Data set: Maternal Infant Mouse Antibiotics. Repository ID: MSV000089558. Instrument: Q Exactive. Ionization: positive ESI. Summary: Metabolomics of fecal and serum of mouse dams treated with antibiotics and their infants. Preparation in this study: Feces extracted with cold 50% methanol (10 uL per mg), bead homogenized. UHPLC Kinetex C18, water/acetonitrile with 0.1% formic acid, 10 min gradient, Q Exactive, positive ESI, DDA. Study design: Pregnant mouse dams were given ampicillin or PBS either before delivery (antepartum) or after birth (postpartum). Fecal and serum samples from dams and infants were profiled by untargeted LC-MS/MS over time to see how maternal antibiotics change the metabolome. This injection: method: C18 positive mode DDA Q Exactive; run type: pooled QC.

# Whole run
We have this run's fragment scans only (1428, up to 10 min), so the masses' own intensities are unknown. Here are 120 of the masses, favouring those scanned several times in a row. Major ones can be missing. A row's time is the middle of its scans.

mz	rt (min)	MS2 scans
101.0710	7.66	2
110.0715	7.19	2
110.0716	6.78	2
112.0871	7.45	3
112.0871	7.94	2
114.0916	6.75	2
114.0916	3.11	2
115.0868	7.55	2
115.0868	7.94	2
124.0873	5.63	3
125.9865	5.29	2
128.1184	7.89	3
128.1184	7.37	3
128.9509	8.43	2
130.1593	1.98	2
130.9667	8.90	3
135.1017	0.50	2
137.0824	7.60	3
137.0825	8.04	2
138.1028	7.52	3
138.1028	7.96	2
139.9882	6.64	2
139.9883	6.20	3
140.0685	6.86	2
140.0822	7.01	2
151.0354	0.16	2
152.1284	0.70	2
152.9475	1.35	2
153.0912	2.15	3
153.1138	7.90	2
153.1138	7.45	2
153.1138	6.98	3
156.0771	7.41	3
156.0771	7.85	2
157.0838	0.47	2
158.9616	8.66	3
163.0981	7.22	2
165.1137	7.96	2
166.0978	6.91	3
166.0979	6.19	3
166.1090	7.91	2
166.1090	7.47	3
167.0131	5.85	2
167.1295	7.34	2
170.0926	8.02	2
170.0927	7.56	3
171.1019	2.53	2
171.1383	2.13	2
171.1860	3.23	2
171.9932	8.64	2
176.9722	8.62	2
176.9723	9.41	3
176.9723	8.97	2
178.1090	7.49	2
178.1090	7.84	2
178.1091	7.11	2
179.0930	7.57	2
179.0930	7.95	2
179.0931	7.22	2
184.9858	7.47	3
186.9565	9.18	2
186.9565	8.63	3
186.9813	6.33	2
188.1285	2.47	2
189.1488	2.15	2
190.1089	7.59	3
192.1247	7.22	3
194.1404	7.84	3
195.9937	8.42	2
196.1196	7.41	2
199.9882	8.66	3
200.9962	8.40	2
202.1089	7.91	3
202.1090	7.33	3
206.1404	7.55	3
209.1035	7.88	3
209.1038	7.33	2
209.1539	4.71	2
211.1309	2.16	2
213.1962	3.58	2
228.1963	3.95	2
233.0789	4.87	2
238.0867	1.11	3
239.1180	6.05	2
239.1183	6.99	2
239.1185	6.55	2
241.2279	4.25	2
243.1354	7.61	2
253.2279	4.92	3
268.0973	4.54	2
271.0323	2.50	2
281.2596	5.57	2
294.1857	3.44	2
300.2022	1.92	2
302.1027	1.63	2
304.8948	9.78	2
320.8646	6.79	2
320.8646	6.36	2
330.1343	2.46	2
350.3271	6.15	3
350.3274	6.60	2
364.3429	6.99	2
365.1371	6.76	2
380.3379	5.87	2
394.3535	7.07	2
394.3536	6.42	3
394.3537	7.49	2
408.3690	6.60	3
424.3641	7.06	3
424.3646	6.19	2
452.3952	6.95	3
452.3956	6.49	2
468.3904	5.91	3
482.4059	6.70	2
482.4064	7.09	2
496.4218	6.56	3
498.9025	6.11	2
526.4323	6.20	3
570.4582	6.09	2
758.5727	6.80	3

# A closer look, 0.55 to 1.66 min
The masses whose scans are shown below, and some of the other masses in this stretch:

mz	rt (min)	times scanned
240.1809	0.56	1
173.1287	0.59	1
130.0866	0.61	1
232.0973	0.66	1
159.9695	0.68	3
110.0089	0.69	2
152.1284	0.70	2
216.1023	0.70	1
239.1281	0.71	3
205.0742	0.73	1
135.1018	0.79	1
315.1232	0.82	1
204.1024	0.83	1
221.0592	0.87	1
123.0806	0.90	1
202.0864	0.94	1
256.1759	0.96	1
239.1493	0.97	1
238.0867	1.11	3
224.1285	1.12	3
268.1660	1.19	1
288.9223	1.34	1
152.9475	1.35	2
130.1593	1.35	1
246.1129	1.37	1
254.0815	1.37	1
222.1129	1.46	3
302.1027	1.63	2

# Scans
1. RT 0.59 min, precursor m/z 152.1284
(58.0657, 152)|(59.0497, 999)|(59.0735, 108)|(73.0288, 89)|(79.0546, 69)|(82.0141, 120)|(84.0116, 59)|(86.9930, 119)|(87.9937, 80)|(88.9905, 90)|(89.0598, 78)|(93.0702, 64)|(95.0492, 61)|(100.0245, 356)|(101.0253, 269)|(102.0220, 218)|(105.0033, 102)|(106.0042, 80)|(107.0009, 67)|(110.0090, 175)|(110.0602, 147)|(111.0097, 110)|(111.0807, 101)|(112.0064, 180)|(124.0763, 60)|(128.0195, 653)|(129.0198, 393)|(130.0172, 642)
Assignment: Ion C6H18NO3+, likely [M+NH4]+ of C6H14O3; structure open. Some main peaks are unassigned, so the spectrum may be mixed.

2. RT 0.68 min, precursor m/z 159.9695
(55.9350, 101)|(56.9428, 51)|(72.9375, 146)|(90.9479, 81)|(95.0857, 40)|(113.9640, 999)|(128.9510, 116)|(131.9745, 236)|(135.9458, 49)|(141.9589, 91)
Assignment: Likely inorganic or metal-containing ion. Estimated probability 0.80.

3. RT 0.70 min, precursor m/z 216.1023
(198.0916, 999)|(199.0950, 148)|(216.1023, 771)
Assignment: Ion C13H14NO2+, likely [M+H]+ of C13H13NO2; structure open. Estimated probability 0.98.
Fragment ions: m/z 198.0916 C13H12NO+ loss of H2O; m/z 216.1023 precursor

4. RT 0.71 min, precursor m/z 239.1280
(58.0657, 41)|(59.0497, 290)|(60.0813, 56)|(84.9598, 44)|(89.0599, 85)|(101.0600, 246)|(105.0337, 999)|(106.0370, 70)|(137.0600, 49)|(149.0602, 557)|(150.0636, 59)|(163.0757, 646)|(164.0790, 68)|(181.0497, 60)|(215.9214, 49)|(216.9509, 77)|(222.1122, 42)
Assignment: Ion C13H19O4+, likely [M+H]+ of C13H18O4; structure open. Estimated probability 0.71.
Fragment ions: m/z 59.0497 C3H7O+ loss of C10H12O3; m/z 89.0599 C4H9O2+ loss of C9H10O2; m/z 101.0600 C5H9O2+ loss of C8H10O2; m/z 105.0337 C7H5O+ loss of C6H14O3; m/z 137.0600 C8H9O2+ loss of C5H10O2; m/z 149.0602 C9H9O2+ loss of C4H10O2; m/z 163.0757 C10H11O2+ loss of C3H8O2; m/z 181.0497 C9H9O4+ loss of C4H10

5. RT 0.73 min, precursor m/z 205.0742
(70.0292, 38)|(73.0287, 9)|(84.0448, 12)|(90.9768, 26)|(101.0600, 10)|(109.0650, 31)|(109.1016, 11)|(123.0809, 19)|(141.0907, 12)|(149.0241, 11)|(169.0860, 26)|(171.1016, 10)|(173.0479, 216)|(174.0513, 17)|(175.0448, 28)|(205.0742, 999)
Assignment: Precursor loses CH4O to 173.0479. Small ions: 123.0809 C8H11O+, 109.0650 C7H9O+, 84.0448 C4H6NO+, 70.0292 C3H4NO+.

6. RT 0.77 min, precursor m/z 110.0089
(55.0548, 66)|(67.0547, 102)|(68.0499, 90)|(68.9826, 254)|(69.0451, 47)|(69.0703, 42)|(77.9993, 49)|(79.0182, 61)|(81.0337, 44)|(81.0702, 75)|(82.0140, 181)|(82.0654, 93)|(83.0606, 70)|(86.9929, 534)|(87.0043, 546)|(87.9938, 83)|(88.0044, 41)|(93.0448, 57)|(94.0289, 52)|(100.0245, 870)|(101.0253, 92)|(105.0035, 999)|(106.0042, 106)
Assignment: Likely magnesium adduct ion: MgC3H4NO2+. Estimated probability 0.96.

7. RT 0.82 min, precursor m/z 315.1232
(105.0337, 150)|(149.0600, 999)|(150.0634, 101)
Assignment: Likely Diethylene glycol dibenzoate, O=C(OCCOCCOC(=O)c1ccccc1)c1ccccc1 (C18H18O5, [M+H]+). Estimated probability 0.84.
Fragment ions: m/z 105.0337 C7H5O+ benzoyl; m/z 149.0600 C9H9O2+ (piece *CCOC(=O)c1ccccc1)
Structure candidates for C18H18O5 [M+H]+, most likely first: Diethylene glycol dibenzoate, O=C(OCCOCCOC(=O)c1ccccc1)c1ccccc1, p=0.84; not listed, p=0.16

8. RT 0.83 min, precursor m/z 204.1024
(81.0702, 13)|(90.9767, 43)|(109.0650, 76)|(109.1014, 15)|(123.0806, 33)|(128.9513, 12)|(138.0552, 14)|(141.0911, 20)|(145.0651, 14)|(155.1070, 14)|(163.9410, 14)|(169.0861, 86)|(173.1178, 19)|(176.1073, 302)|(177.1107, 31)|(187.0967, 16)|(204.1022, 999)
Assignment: Tentative composition C12H14NO2+. Estimated probability 0.67.
Fragment ions: m/z 81.0702 C6H9+ loss of C6H5NO2; m/z 109.0650 C7H9O+ loss of C5H5NO; m/z 123.0806 C8H11O+ loss of C4H3NO; m/z 138.0552 C7H8NO2+ loss of C5H6; m/z 145.0651 C10H9O+ loss of C2H5NO; m/z 176.1073 C11H14NO+ loss of CO; m/z 204.1022 precursor

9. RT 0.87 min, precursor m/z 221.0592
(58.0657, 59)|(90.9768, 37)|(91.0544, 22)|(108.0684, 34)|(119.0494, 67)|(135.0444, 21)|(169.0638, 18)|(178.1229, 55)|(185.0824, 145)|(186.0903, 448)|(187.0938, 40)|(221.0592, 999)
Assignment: Ion C10H10ClN4+, likely [M+H]+ of C10H9ClN4; structure open. Estimated probability 0.92.
Fragment ions: m/z 91.0544 C7H7+ loss of C3H3ClN4; m/z 185.0824 C10H9N4+ loss of HCl; m/z 186.0903 C10H10N4+•; m/z 221.0592 precursor
Structure candidates for C10H9ClN4 [M+H]+, most likely first: 4-N-(5-chloropyrimidin-2-yl)benzene-1,4-diamine, Nc1ccc(Nc2ncc(Cl)cn2)cc1, p=0.27; Nc1ccc(Nc2nccc(Cl)n2)cc1 (in silico), p=0.12; 4-N-(6-chloropyridazin-3-yl)benzene-1,4-diamine, Nc1ccc(Nc2ccc(Cl)nn2)cc1, p=0.03; not listed, p=0.58

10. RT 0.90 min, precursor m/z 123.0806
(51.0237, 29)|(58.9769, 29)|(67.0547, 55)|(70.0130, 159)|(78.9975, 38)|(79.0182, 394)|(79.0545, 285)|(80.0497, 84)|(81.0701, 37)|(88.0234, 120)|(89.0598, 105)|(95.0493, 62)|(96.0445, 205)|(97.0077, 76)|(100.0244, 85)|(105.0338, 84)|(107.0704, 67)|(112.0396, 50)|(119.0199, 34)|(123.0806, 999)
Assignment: Ion C8H11O+, likely [M+H]+ of C8H10O; structure open.

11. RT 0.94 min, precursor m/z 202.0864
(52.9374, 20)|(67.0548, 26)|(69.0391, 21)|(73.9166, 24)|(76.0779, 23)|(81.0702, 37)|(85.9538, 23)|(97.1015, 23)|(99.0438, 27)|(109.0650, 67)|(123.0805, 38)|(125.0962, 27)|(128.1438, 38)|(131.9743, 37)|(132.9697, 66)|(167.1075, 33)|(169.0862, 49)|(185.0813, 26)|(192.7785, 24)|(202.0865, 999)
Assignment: Tentative composition C12H12NO2+. A better scan would help confirm this.

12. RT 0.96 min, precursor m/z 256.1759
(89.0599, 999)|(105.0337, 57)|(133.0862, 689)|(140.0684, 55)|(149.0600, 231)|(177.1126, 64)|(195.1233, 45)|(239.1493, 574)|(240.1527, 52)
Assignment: Likely pentaethylene glycol, OCCOCCOCCOCCOCCO (C10H22O6, [M+NH4]+). Estimated probability 0.89.
Fragment ions: m/z 89.0599 C4H9O2+ (piece *CCOCCO); m/z 105.0337 C7H5O+; m/z 133.0862 C6H13O3+ (piece *CCOCCOCCO); m/z 177.1126 C8H17O4+ (piece *CCOCCOCCOCCO); m/z 195.1233 C8H19O5+ (piece *OCCOCCOCCOCCO); m/z 239.1493 C10H23O6+ loss of NH3
Structure candidates for C10H22O6 [M+NH4]+, most likely first: pentaethylene glycol, OCCOCCOCCOCCOCCO, p=0.89; not listed, p=0.11

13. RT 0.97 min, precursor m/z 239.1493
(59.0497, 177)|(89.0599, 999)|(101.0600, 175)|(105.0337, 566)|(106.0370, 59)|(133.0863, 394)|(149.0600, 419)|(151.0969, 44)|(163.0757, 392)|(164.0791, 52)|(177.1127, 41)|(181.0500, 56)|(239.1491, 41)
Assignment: Appears at about the same time as scan 12, and the two masses fit one molecule, C10H22O6, as [M+NH4]+ there and [M+H]+ here. The ion is then C10H23O6+.
Fragment ions: m/z 59.0497 C3H7O+ loss of C7H16O5; m/z 89.0599 C4H9O2+ loss of C6H14O4; m/z 101.0600 C5H9O2+; m/z 105.0337 C7H5O+; m/z 133.0863 C6H13O3+ loss of C4H10O3; m/z 151.0969 C6H15O4+ loss of C4H8O2; m/z 177.1127 C8H17O4+ loss of C2H6O2; m/z 239.1491 precursor

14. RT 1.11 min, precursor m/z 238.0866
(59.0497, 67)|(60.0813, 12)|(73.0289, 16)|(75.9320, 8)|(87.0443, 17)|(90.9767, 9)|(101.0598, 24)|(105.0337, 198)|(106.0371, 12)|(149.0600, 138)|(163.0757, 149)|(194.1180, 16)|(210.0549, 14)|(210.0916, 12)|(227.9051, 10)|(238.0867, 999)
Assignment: The ion is C15H12NO2+. Estimated probability 0.99.
Fragment ions: m/z 73.0289 C3H5O2+ loss of C12H7N; m/z 105.0337 C7H5O+ loss of C8H7NO; m/z 149.0600 C9H9O2+ loss of C6H3N; m/z 210.0549 C13H8NO2+ loss of C2H4; m/z 210.0916 C14H12NO+ loss of CO; m/z 238.0867 precursor

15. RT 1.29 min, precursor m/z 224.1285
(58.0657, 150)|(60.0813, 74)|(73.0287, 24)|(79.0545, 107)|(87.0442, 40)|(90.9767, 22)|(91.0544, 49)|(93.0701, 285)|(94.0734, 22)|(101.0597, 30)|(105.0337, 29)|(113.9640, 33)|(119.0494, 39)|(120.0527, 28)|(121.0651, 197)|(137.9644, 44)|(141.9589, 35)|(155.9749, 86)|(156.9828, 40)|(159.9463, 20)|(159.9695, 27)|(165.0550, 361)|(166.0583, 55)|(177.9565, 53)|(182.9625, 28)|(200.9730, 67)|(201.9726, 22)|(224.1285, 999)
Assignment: The ion is C12H18NO3+. Estimated probability 1.00.
Fragment ions: m/z 58.0657 C3H8N+ loss of C9H10O3; m/z 60.0813 C3H10N+ loss of C9H8O3; m/z 73.0287 C3H5O2+ loss of C9H13NO; m/z 79.0545 C6H7+ loss of C6H11NO3; m/z 87.0442 C4H7O2+ loss of C8H11NO; m/z 91.0544 C7H7+ loss of C5H11NO3; m/z 93.0701 C7H9+ loss of C5H9NO3; m/z 101.0597 C5H9O2+ loss of C7H9NO; m/z 105.0337 C7H5O+ loss of C5H13NO2; m/z 119.0494 C8H7O+ loss of C4H11NO2; m/z 121.0651 C8H9O+ loss of C4H9NO2; m/z 165.0550 C9H9O3+ loss of C3H9N; m/z 224.1285 precursor

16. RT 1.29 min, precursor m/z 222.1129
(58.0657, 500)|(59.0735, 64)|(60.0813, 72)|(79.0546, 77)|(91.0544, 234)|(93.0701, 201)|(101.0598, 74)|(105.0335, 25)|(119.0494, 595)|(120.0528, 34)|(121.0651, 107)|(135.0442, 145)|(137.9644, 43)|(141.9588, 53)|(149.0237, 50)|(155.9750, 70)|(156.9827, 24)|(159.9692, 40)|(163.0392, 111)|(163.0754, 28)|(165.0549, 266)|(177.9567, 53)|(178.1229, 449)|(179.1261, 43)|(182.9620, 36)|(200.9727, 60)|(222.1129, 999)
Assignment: The ion is C12H16NO3+. Estimated probability 1.00.
Fragment ions: m/z 58.0657 C3H8N+ loss of C9H8O3; m/z 60.0813 C3H10N+ loss of C9H6O3; m/z 79.0546 C6H7+ loss of C6H9NO3; m/z 91.0544 C7H7+ loss of C5H9NO3; m/z 93.0701 C7H9+ loss of C5H7NO3; m/z 101.0598 C5H9O2+ loss of C7H7NO; m/z 105.0335 C7H5O+ loss of C5H11NO2; m/z 119.0494 C8H7O+ loss of C4H9NO2; m/z 121.0651 C8H9O+ loss of C4H7NO2; m/z 135.0442 C8H7O2+ loss of C4H9NO; m/z 149.0237 C8H5O3+ loss of C4H11N; m/z 163.0392 C9H7O3+ loss of C3H9N; m/z 163.0754 C10H11O2+ loss of C2H5NO; m/z 165.0549 C9H9O3+ loss of C3H7N; m/z 178.1229 C11H16NO+ loss of CO2; m/z 222.1129 precursor

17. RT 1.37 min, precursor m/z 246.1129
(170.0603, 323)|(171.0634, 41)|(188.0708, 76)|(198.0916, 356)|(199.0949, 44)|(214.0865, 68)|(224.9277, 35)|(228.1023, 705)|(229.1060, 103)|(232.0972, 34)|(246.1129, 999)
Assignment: The ion is C14H16NO3+. Estimated probability 1.00.
Fragment ions: m/z 170.0603 C11H8NO+ loss of C3H8O2; m/z 188.0708 C11H10NO2+ loss of C3H6O; m/z 198.0916 C13H12NO+ loss of CH4O2; m/z 214.0865 C13H12NO2+ loss of CH4O; m/z 228.1023 C14H14NO2+ loss of H2O; m/z 232.0972 C13H14NO3+ loss of CH2; m/z 246.1129 precursor

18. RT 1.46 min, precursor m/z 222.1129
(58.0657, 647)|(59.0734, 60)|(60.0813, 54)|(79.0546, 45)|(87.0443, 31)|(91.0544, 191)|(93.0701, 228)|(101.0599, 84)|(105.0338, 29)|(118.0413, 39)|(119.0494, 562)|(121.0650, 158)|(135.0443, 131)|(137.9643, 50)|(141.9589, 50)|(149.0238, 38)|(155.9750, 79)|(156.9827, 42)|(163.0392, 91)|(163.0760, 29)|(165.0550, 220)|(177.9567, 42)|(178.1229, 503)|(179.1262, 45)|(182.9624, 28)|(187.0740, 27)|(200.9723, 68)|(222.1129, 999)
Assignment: The ion is C12H16NO3+. Estimated probability 1.00.
Fragment ions: m/z 58.0657 C3H8N+ loss of C9H8O3; m/z 60.0813 C3H10N+ loss of C9H6O3; m/z 79.0546 C6H7+ loss of C6H9NO3; m/z 87.0443 C4H7O2+ loss of C8H9NO; m/z 91.0544 C7H7+ loss of C5H9NO3; m/z 93.0701 C7H9+ loss of C5H7NO3; m/z 101.0599 C5H9O2+ loss of C7H7NO; m/z 105.0338 C7H5O+ loss of C5H11NO2; m/z 119.0494 C8H7O+ loss of C4H9NO2; m/z 121.0650 C8H9O+ loss of C4H7NO2; m/z 135.0443 C8H7O2+ loss of C4H9NO; m/z 149.0238 C8H5O3+ loss of C4H11N; m/z 163.0392 C9H7O3+ loss of C3H9N; m/z 163.0760 C10H11O2+ loss of C2H5NO; m/z 165.0550 C9H9O3+ loss of C3H7N; m/z 178.1229 C11H16NO+ loss of CO2; m/z 222.1129 precursor

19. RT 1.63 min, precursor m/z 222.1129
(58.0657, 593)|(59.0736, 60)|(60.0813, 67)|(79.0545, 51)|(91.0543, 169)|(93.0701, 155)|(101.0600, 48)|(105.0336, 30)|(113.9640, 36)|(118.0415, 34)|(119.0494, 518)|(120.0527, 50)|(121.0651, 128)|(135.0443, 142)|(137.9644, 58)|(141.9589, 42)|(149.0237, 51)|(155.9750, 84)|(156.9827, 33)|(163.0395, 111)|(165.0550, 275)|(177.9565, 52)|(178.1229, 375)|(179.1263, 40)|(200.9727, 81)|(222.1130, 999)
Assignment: The ion is C12H16NO3+. Estimated probability 1.00.
Fragment ions: m/z 58.0657 C3H8N+ loss of C9H8O3; m/z 60.0813 C3H10N+ loss of C9H6O3; m/z 79.0545 C6H7+ loss of C6H9NO3; m/z 91.0543 C7H7+ loss of C5H9NO3; m/z 93.0701 C7H9+ loss of C5H7NO3; m/z 101.0600 C5H9O2+ loss of C7H7NO; m/z 105.0336 C7H5O+ loss of C5H11NO2; m/z 119.0494 C8H7O+ loss of C4H9NO2; m/z 121.0651 C8H9O+ loss of C4H7NO2; m/z 135.0443 C8H7O2+ loss of C4H9NO; m/z 149.0237 C8H5O3+ loss of C4H11N; m/z 163.0395 C9H7O3+ loss of C3H9N; m/z 165.0550 C9H9O3+ loss of C3H7N; m/z 178.1229 C11H16NO+ loss of CO2; m/z 222.1130 precursor

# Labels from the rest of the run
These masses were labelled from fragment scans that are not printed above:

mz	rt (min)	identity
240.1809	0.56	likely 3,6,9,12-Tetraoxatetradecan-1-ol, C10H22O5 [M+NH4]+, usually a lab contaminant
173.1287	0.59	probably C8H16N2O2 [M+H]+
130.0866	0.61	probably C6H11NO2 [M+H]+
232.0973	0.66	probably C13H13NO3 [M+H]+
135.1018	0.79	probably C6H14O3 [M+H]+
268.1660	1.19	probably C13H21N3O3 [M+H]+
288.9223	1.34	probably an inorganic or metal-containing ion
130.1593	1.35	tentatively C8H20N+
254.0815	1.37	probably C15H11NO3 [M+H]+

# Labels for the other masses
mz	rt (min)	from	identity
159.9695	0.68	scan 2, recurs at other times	probably an inorganic or metal-containing ion (perhaps background, or a peak's tail)
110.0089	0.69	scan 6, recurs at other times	probably a magnesium adduct ion (perhaps background, or a peak's tail)
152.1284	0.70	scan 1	probably C6H14O3 [M+NH4]+ (the spectrum may be mixed)
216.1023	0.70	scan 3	probably C13H13NO2 [M+H]+
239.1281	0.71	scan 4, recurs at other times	probably C13H18O4 [M+H]+ (perhaps background, or a peak's tail)
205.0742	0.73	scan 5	unassigned
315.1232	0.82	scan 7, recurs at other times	likely Diethylene glycol dibenzoate, C18H18O5 [M+H]+, usually a lab contaminant (perhaps background, or a peak's tail)
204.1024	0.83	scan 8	tentatively C12H14NO2+
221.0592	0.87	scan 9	probably C10H9ClN4 [M+H]+
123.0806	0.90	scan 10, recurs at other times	probably C8H10O [M+H]+ (perhaps background, or a peak's tail)
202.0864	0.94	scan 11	tentatively C12H12NO2+
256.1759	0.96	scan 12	likely pentaethylene glycol, C10H22O6 [M+NH4]+, usually a lab contaminant
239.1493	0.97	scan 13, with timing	probably [M+H]+ of the molecule that gives 256.1759 (likely pentaethylene glycol), usually a lab contaminant
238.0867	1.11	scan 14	C15H12NO2+
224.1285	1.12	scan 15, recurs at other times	C12H18NO3+ (perhaps background, or a peak's tail)
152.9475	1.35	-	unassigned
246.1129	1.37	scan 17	C14H16NO3+
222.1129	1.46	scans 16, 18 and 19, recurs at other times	C12H16NO3+ (perhaps background, or a peak's tail)
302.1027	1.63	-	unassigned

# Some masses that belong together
- At 0.96 min, 2 masses probably come from one molecule, likely pentaethylene glycol (C10H22O6), usually a lab contaminant: 256.1759 [M+NH4]+ and 239.1493 [M+H]+.